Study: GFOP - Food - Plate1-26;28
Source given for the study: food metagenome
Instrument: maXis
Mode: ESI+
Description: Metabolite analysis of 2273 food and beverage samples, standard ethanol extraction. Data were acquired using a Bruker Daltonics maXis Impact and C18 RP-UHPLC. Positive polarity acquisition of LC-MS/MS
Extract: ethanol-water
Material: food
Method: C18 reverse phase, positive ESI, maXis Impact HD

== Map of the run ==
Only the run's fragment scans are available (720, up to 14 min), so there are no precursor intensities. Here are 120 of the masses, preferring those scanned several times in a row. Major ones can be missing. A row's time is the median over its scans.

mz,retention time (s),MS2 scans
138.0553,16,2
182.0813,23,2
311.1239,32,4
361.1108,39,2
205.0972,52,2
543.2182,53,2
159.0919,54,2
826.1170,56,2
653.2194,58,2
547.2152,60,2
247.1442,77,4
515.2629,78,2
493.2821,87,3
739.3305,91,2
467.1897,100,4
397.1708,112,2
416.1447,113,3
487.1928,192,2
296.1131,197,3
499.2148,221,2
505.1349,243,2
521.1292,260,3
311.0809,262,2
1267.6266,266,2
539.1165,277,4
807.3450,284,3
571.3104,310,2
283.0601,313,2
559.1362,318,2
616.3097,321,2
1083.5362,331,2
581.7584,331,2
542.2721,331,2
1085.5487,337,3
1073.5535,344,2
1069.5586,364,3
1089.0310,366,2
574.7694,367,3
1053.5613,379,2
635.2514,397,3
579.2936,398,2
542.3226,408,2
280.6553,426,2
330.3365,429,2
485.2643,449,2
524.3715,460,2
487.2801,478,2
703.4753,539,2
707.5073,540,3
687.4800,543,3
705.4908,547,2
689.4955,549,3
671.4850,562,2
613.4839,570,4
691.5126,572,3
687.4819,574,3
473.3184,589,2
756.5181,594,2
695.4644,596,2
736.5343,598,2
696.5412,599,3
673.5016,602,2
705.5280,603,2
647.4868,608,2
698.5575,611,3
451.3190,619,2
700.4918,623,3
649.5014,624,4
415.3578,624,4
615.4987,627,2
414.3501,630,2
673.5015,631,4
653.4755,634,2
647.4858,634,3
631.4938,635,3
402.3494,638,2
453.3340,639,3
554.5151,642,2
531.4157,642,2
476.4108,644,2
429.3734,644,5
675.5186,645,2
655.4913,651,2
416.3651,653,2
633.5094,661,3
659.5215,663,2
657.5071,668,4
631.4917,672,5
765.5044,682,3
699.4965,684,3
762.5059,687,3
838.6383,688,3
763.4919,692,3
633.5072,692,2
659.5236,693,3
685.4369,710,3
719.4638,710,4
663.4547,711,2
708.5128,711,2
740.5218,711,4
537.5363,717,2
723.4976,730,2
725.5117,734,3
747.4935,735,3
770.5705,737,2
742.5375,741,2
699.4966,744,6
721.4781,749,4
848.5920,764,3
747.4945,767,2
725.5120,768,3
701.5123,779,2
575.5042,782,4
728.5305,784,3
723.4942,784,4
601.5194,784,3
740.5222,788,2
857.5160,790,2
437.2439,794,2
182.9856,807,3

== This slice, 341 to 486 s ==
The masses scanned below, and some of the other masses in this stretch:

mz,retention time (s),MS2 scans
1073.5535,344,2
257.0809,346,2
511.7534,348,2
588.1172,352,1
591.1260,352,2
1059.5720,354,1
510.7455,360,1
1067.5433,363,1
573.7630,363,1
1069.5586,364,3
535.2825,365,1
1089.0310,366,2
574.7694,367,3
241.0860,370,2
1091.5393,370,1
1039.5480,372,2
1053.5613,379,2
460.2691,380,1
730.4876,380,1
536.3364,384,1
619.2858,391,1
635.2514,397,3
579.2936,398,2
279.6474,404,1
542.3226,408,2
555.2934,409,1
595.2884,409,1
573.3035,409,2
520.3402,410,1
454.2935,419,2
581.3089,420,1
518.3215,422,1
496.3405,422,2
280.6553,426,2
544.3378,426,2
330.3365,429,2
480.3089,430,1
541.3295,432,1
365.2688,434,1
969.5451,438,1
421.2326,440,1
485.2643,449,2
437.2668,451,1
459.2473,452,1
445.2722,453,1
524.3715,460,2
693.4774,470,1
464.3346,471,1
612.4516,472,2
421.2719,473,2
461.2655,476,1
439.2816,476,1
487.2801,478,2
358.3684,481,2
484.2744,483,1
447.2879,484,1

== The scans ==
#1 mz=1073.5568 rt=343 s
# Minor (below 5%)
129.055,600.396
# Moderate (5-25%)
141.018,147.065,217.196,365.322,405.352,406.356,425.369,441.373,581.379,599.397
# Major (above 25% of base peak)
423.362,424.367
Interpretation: Ion C53H85O22+, likely [M+H]+ of C53H84O22; structure open.
Peak assignments: m/z 129.055 C6H9O3+; m/z 141.018 C6H5O4+; m/z 147.065 C6H11O4+; m/z 217.196 C16H25+; m/z 365.322 C27H41+; m/z 405.352 C30H45+; m/z 423.362 C30H47O+; m/z 441.373 C30H49O2+; m/z 599.397 C36H55O7+

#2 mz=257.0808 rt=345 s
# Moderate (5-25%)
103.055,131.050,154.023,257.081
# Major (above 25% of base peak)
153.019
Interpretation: [M+H]+, C15H12O4, O=C1CC(c2ccccc2)Oc2cc(O)cc(O)c21, Pinocembrin [level 2]. Compound class: Phenylpropanoids and polyketides > Flavonoids.
Peak assignments: m/z 103.055 C8H7+; m/z 131.050 C9H7O+; m/z 153.019 C7H5O4+; m/z 257.081 precursor

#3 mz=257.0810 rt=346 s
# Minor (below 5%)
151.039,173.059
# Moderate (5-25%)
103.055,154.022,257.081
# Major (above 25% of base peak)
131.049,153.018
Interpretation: Putatively Pinocembrin (C15H12O4, [M+H]+): O=C1CC(c2ccccc2)Oc2cc(O)cc(O)c21. Class: Phenylpropanoids and polyketides > Flavonoids.
Peak assignments: m/z 103.055 C8H7+; m/z 131.049 C9H7O+; m/z 151.039 C8H7O3+; m/z 153.018 C7H5O4+; m/z 257.081 precursor

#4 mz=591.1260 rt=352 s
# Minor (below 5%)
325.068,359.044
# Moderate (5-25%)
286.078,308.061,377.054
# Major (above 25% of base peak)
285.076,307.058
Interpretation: Composition C32H24NaO10+; not identified further. Likely class: Isoflavonoids.
Peak assignments: m/z 285.076 C16H13O5+; m/z 307.058 C16H12NaO5+; m/z 325.068 C16H14NaO6+

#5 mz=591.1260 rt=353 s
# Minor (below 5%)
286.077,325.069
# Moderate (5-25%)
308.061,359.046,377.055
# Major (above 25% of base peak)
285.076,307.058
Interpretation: Composition C32H24NaO10+; not identified further. Likely class: Isoflavonoids.
Peak assignments: m/z 285.076 C16H13O5+; m/z 307.058 C16H12NaO5+; m/z 325.069 C16H14NaO6+

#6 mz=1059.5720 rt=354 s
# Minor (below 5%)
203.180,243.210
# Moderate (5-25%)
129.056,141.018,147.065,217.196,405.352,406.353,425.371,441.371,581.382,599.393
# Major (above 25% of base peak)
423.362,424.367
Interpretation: Ion C53H87O21+, likely [M+H]+ of C53H86O21; structure open.
Peak assignments: m/z 129.056 C6H9O3+; m/z 141.018 C6H5O4+; m/z 147.065 C6H11O4+; m/z 203.180 C15H23+; m/z 217.196 C16H25+; m/z 243.210 C18H27+; m/z 405.352 C30H45+; m/z 423.362 C30H47O+

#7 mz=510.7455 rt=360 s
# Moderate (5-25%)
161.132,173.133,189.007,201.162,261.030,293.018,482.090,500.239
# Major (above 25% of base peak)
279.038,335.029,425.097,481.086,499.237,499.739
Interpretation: By mass alone: 173.133 C13H17+, 161.132 C12H17+.

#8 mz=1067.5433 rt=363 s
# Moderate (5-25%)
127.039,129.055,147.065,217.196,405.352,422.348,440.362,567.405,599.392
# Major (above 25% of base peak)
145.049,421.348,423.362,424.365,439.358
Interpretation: Ion formula probably C54H83O21+.
Peak assignments: m/z 127.039 C6H7O3+; m/z 129.055 C6H9O3+; m/z 145.049 C6H9O4+; m/z 147.065 C6H11O4+; m/z 217.196 C16H25+; m/z 405.352 C30H45+; m/z 421.348 C30H45O+; m/z 423.362 C30H47O+; m/z 439.358 C30H47O2+

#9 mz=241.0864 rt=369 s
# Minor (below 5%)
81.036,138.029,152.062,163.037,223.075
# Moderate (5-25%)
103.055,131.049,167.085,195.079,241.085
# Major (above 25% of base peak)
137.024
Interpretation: [M+H]+ of C15H12O3; a weak lead is 7-Hydroxyflavanone, O=C1CC(c2ccccc2)Oc2cc(O)ccc21 or something close to it. Likely class: Flavonoids.
Peak assignments: m/z 103.055 C8H7+; m/z 131.049 C9H7O+; m/z 137.024 C7H5O3+; m/z 167.085 C13H11+ loss of C2H2O3; m/z 223.075 C15H11O2+ loss of H2O; m/z 241.085 precursor
Possible structures for C15H12O3 [M+H]+ (probability): 7-Hydroxyflavanone, O=C1CC(c2ccccc2)Oc2cc(O)ccc21, p=0.14; 6-Hydroxyflavanone, O=C1CC(c2ccccc2)Oc2ccc(O)cc21, p=0.12; 2',4'-Dihydroxychalcone, O=C(C=Cc1ccccc1)c1ccc(O)cc1O, p=0.08; not listed, p=0.66

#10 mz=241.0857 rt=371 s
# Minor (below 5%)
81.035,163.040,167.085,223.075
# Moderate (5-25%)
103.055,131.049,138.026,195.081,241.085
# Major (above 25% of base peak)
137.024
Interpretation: [M+H]+ of C15H12O3; a weak lead is 7-Hydroxyflavanone, O=C1CC(c2ccccc2)Oc2cc(O)ccc21 or something close to it. Likely class: Flavonoids.
Peak assignments: m/z 103.055 C8H7+; m/z 131.049 C9H7O+; m/z 137.024 C7H5O3+; m/z 163.040 C9H7O3+ loss of C6H6; m/z 195.081 C14H11O+ loss of CH2O2; m/z 241.085 precursor
Possible structures for C15H12O3 [M+H]+ (probability): 7-Hydroxyflavanone, O=C1CC(c2ccccc2)Oc2cc(O)ccc21, p=0.14; 6-Hydroxyflavanone, O=C1CC(c2ccccc2)Oc2ccc(O)cc21, p=0.12; 2',4'-Dihydroxychalcone, O=C(C=Cc1ccccc1)c1ccc(O)cc1O, p=0.08; not listed, p=0.66

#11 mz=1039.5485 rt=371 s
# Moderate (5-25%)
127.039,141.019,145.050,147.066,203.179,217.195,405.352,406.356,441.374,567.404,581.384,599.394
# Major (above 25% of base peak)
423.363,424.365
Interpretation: Likely 3-Rha(1-2)Ara(1-2)GluA-22-DDMP Soyasaponenol B (NMR), CC1=C(O)C(=O)CC(OC2CC(C)(C)CC3C4=CCC5C6(C)CCC(OC7OC(C(=O)O)C(O)C(O)C7OC7OCC(O)C(O)C7OC7OC(C)C(O)C(O)C7O)C(C)(CO)C6CCC5(C)C4(C)CCC23C)O1 or a close isomer (C53H82O20, [M+H]+). Likely class: Organooxygen compounds.
Peak assignments: m/z 127.039 C6H7O3+; m/z 141.019 C6H5O4+; m/z 145.050 C6H9O4+; m/z 147.066 C6H11O4+; m/z 203.179 C15H23+; m/z 217.195 C16H25+; m/z 405.352 C30H45+; m/z 423.363 C30H47O+; m/z 441.374 C30H49O2+; m/z 581.384 C36H53O6+; m/z 599.394 C36H55O7+

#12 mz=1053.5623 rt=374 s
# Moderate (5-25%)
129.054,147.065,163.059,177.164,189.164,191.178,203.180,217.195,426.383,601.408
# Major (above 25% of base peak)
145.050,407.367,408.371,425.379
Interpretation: [M+H-2H2O]+ of C54H88O22; a weak lead is CC1OC(OC2C(OC3C(OC4CCC5(C)C(CCC6(C)C5CC=C5C7CC(C)(C)CC(O)C7(C)CCC56C)C4(C)C)OC(C(=O)O)C(O)C3O)OC(CO)C(O)C2OC2OC(CO)C(O)C(O)C2O)C(O)C(O)C1O or something close to it.
Peak assignments: m/z 129.054 C6H9O3+; m/z 145.050 C6H9O4+; m/z 147.065 C6H11O4+; m/z 177.164 C13H21+; m/z 189.164 C14H21+; m/z 203.180 C15H23+; m/z 217.195 C16H25+; m/z 407.367 C30H47+; m/z 425.379 C30H49O+
Possible structures for C54H88O22 [M+H-2H2O]+ (probability): CC1OC(OC2C(OC3C(OC4CCC5(C)C(CCC6(C)C5CC=C5C7CC(C)(C)CC(O)C7(C)CCC56C)C4(C)C)OC(C(=O)O)C(O)C3O)OC(CO)C(O)C2OC2OC(CO)C(O)C(O)C2O)C(O)C(O)C1O, p=0.08; CC1OC(OC2C(OC3C(OC4CCC5(C)C(CCC6(C)C5CC=C5C7CC(C)(C)CC(OC8OC(CO)C(O)C(O)C8O)C7(C)CCC56C)C4(C)C)OC(C(=O)O)C(O)C3O)OC(CO)C(O)C2O)C(O)C(O)C1O, p=0.05; not listed, p=0.87

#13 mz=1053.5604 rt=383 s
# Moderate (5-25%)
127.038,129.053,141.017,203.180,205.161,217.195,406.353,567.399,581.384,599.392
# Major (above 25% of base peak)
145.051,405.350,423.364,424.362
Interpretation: Ion formula probably C54H85O20+.
Peak assignments: m/z 127.038 C6H7O3+; m/z 203.180 C15H23+; m/z 217.195 C16H25+; m/z 423.364 C30H47O+; m/z 581.384 C36H53O6+

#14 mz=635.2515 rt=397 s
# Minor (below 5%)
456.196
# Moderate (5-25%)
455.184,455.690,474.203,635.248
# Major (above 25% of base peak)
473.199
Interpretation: Precursor loses C6H10O5 to 473.199. Ranked ion formulas (unconfirmed): C31H40N4NaO7S+ 0.12.

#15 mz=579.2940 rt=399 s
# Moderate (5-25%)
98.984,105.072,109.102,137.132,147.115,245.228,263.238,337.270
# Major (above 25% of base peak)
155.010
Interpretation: Ion formula probably C27H48O11P+. Likely class: Glycerophospholipids.
Peak assignments: m/z 98.984 H4O4P+; m/z 109.102 C8H13+; m/z 137.132 C10H17+; m/z 155.010 C3H8O5P+; m/z 263.238 C18H31O+

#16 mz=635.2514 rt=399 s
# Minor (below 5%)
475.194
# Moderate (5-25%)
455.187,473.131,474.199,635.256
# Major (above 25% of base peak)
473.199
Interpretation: Precursor loses C6H10O5 to 473.199. Ranked ion formulas (unconfirmed): C23H43N2O18+ 0.16.

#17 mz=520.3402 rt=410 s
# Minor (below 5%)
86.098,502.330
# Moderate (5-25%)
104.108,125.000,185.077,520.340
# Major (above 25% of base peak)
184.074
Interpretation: lysophosphatidylcholine; LPC 18:2; C26H50NO7P; [M+H]+.
Peak assignments: m/z 104.108 C5H14NO+; m/z 125.000 C2H6O4P+; m/z 184.074 C5H15NO4P+; m/z 502.330 C26H49NO6P+ loss of H2O; m/z 520.340 precursor

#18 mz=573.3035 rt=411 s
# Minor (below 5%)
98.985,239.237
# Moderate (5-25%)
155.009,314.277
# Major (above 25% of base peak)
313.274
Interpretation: Probably LPI 16:0, C25H49O12P, as [M+H]+.
Peak assignments: m/z 313.274 C19H37O3+

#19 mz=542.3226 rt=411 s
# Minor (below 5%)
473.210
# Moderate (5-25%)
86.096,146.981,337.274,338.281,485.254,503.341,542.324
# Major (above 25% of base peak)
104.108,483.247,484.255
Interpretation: Appears at about the same time as scan 17, and the two masses fit one molecule, C26H50NO7P, as [M+H]+ there and [M+Na]+ here. The ion is then C26H50NNaO7P+.

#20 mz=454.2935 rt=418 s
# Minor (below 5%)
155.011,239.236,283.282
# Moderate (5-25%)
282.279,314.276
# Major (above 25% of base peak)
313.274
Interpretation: LPE 16:0, C21H44NO7P, [M+H]+; lysophosphatidylethanolamine by its class-specific fragments.
Peak assignments: m/z 282.279 C18H36NO+; m/z 313.274 C19H37O3+

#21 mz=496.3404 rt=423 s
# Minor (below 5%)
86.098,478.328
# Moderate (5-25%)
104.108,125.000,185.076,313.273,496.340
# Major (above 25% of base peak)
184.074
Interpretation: lysophosphatidylcholine; LPC 16:0; C24H50NO7P; [M+H]+.
Peak assignments: m/z 104.108 C5H14NO+; m/z 125.000 C2H6O4P+; m/z 184.074 C5H15NO4P+; m/z 313.273 C19H37O3+; m/z 496.340 precursor

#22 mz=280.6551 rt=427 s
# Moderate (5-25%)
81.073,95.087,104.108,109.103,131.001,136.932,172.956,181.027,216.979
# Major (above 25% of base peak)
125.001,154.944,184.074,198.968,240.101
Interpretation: Reads as inorganic or metal-containing ion. A better scan would help confirm this.

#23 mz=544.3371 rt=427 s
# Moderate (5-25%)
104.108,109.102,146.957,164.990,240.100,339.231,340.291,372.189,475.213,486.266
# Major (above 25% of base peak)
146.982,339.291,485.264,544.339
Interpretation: Ion C26H52NNaO7P+, likely [M+Na]+ of C26H52NO7P; structure open. Likely class: Glycerophospholipids.
Peak assignments: m/z 104.108 C5H14NO+; m/z 109.102 C8H13+; m/z 146.982 C2H5NaO4P+; m/z 339.291 C21H39O3+; m/z 485.264 C23H43NaO7P+ loss of C3H9N; m/z 544.339 precursor

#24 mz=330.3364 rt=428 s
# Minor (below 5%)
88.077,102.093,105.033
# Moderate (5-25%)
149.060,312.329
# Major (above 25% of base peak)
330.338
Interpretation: Ion formula probably C20H44NO2+.

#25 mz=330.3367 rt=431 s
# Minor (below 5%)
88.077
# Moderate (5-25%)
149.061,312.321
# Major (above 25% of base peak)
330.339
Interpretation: Composition C20H44NO2+; not identified further. A better scan would help confirm this.

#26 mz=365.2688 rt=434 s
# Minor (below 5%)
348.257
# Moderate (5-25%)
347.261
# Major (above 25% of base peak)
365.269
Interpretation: Ion formula probably C22H37O4+. A better scan would help confirm this.

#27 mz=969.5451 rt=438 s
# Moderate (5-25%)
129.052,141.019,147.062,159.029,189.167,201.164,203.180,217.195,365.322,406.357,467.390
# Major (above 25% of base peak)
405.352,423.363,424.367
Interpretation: Ion C50H81O18+, likely [M+H]+ of C50H80O18; structure open.
Peak assignments: m/z 141.019 C6H5O4+; m/z 159.029 C6H7O5+; m/z 201.164 C15H21+; m/z 203.180 C15H23+; m/z 217.195 C16H25+; m/z 365.322 C27H41+; m/z 405.352 C30H45+; m/z 423.363 C30H47O+; m/z 467.390 C32H51O2+

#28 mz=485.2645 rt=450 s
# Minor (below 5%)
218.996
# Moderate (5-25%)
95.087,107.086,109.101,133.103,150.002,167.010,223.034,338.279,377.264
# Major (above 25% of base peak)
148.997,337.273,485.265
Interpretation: [M+Na]+ of C23H43O7P; a weak lead is CCCCCC=CCC=CCCCCCCCC(=O)OCC(O)COP(=O)(O)OCC or something close to it. Likely class: Glycerophospholipids.
Peak assignments: m/z 107.086 C8H11+; m/z 109.101 C8H13+; m/z 148.997 C2H7NaO4P+; m/z 223.034 C5H13NaO6P+; m/z 485.265 precursor
Possible structures for C23H43O7P [M+Na]+ (probability): CCCCCC=CCC=CCCCCCCCC(=O)OCC(O)COP(=O)(O)OCC, p=0.35; CCCCCC=CCC=CCCCCCCCC(=O)OCC(O)COP(=O)(OC)OC (in silico), p=0.07; not listed, p=0.58

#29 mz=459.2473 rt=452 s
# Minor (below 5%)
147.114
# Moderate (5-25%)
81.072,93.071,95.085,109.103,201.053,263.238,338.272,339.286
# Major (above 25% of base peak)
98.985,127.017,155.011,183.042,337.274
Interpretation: Ion formula probably C21H41NaO7P+. A better scan would help confirm this.

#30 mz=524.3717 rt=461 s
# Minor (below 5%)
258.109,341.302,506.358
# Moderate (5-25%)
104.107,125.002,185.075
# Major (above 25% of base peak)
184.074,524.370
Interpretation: Level 3: LPC 18:0 | C26H54NO7P | [M+H]+.
Peak assignments: m/z 104.107 C5H14NO+; m/z 184.074 C5H15NO4P+; m/z 524.370 precursor

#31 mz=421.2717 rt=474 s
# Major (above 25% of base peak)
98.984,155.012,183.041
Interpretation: Ion formula probably C21H42O6P+. This ion alone may not settle the call.
Peak assignments: m/z 98.984 H4O4P+; m/z 155.012 C3H8O5P+

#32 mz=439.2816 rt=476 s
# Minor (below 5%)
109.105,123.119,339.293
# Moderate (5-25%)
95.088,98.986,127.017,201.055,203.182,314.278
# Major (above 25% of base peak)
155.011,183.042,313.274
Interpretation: [M+H]+ of C21H43O7P; a weak lead is CCCCCCCCCCCCCCCC(=O)OCC(O)COP(=O)(O)OCC or something close to it. Likely class: Glycerophospholipids.
Peak assignments: m/z 155.011 C3H8O5P+; m/z 183.042 C5H12O5P+; m/z 313.274 C19H37O3+

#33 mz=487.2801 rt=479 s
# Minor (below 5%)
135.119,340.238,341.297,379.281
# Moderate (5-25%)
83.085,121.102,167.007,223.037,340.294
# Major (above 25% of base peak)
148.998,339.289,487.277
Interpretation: Ion C23H45NaO7P+, likely [M+Na]+ of C23H45O7P; structure open. Likely class: Glycerophospholipids.
Peak assignments: m/z 83.085 C6H11+; m/z 121.102 C9H13+; m/z 148.998 C2H7NaO4P+; m/z 167.007 C2H9NaO5P+; m/z 339.289 C19H40NaO3+; m/z 379.281 C21H40NaO4+; m/z 487.277 precursor
Possible structures for C23H45O7P [M+Na]+ (probability): CCCCCCCCC=CCCCCCCCC(=O)OCC(O)COP(=O)(O)OCC, p=0.45; CCCCCCCCC=CCCCCCCCC(=O)OCC(O)COP(=O)(OC)OC, p=0.25; not listed, p=0.30

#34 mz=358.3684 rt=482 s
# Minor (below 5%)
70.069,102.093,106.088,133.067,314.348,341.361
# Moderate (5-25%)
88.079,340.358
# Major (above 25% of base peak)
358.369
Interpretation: Composition C22H48NO2+; not identified further. A better scan would help confirm this.

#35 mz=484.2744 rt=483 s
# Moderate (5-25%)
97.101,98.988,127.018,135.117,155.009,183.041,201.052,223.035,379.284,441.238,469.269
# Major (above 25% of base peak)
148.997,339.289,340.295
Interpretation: By mass alone: 135.117 C10H15+, 97.101 C7H13+.

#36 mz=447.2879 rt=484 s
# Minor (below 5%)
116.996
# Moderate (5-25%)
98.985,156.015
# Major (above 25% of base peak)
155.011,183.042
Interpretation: Ion formula probably C23H44O6P+. This ion alone may not settle the call.
Peak assignments: m/z 98.985 H4O4P+; m/z 155.011 C3H8O5P+; m/z 183.042 C5H12O5P+

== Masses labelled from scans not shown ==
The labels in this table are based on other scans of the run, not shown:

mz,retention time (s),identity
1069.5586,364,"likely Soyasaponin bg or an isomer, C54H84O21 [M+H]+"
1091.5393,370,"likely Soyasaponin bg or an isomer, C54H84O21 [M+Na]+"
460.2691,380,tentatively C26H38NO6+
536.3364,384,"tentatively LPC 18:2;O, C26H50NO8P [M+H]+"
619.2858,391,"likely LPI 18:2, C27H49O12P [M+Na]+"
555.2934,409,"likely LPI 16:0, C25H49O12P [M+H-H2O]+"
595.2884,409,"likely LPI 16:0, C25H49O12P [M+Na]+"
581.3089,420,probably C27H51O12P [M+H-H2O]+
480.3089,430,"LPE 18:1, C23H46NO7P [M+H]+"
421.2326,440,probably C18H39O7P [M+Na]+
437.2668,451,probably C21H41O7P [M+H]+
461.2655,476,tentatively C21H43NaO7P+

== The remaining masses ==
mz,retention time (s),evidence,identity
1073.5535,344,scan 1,probably C53H84O22 [M+H]+
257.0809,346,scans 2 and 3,"putatively Pinocembrin, C15H12O4 [M+H]+"
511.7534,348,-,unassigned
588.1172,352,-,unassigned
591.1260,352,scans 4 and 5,C32H24NaO10+
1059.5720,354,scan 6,probably C53H86O21 [M+H]+
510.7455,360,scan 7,unassigned
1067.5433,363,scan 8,tentatively C54H83O21+
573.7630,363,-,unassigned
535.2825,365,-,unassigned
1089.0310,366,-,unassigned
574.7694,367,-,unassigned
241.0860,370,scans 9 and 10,"tentatively 7-Hydroxyflavanone or an isomer, C15H12O3 [M+H]+"
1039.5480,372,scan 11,"likely 3-Rha(1-2)Ara(1-2)GluA-22-DDMP Soyasaponenol B (NMR) or an isomer, C53H82O20 [M+H]+"
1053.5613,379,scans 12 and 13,"tentatively CC1OC(OC2C(OC3C(OC4CCC5(C)C(CCC6(C)C5CC=C5C7CC(C)(C)CC(O)C7(C)CCC56C)C4(C)C)OC(C(=O)O)C(O)C3O)OC(CO)C(O)C2OC2OC(CO)C(O)C(O)C2O)C(O)C(O)C1O or an isomer, C54H88O22 [M+H-2H2O]+"
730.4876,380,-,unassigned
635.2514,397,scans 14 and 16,unassigned
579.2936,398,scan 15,tentatively C27H48O11P+
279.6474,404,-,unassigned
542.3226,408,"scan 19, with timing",probably [M+Na]+ of the molecule that gives 520.3402 (LPC 18:2)
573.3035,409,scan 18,"likely LPI 16:0, C25H49O12P [M+H]+"
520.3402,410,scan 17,"LPC 18:2, C26H50NO7P [M+H]+"
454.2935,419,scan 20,"LPE 16:0, C21H44NO7P [M+H]+"
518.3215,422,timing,probably [M+Na]+ of the molecule that gives 496.3405 (LPC 16:0)
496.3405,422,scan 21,"LPC 16:0, C24H50NO7P [M+H]+"
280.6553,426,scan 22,probably an inorganic or metal-containing ion
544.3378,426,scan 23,probably C26H52NO7P [M+Na]+
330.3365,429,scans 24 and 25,tentatively C20H44NO2+
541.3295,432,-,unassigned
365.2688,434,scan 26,tentatively C22H37O4+
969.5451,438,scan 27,probably C50H80O18 [M+H]+
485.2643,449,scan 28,"tentatively CCCCCC=CCC=CCCCCCCCC(=O)OCC(O)COP(=O)(O)OCC or an isomer, C23H43O7P [M+Na]+"
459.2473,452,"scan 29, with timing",probably [M+Na]+ of the molecule that gives 437.2668 (C21H41O7P)
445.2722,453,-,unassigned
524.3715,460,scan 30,"LPC 18:0, C26H54NO7P [M+H]+"
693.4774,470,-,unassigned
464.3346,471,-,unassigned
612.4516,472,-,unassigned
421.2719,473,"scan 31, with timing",probably [M+H-H2O]+ of the molecule that gives 439.2816 (tentatively CCCCCCCCCCCCCCCC(=O)OCC(O)COP(=O)(O)OCC or an isomer)
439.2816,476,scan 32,"tentatively CCCCCCCCCCCCCCCC(=O)OCC(O)COP(=O)(O)OCC or an isomer, C21H43O7P [M+H]+"
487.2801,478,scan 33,probably C23H45O7P [M+Na]+
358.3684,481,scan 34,probably C22H48NO2+
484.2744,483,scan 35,unassigned
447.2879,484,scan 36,tentatively C23H44O6P+

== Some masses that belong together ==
- At 410 s, 2 masses probably come from one molecule, LPC 18:2 (C26H50NO7P): 520.3402 [M+H]+ and 542.3226 [M+Na]+.
- At 422 s, 2 masses probably come from one molecule, LPC 16:0 (C24H50NO7P): 496.3405 [M+H]+ and 518.3215 [M+Na]+.
- At 451 s, 2 masses probably come from one molecule, C21H41O7P: 437.2668 [M+H]+ and 459.2473 [M+Na]+.
- At 476 s, 2 masses probably come from one molecule, tentatively CCCCCCCCCCCCCCCC(=O)OCC(O)COP(=O)(O)OCC or an isomer (C21H43O7P): 439.2816 [M+H]+ and 421.2719 [M+H-H2O]+.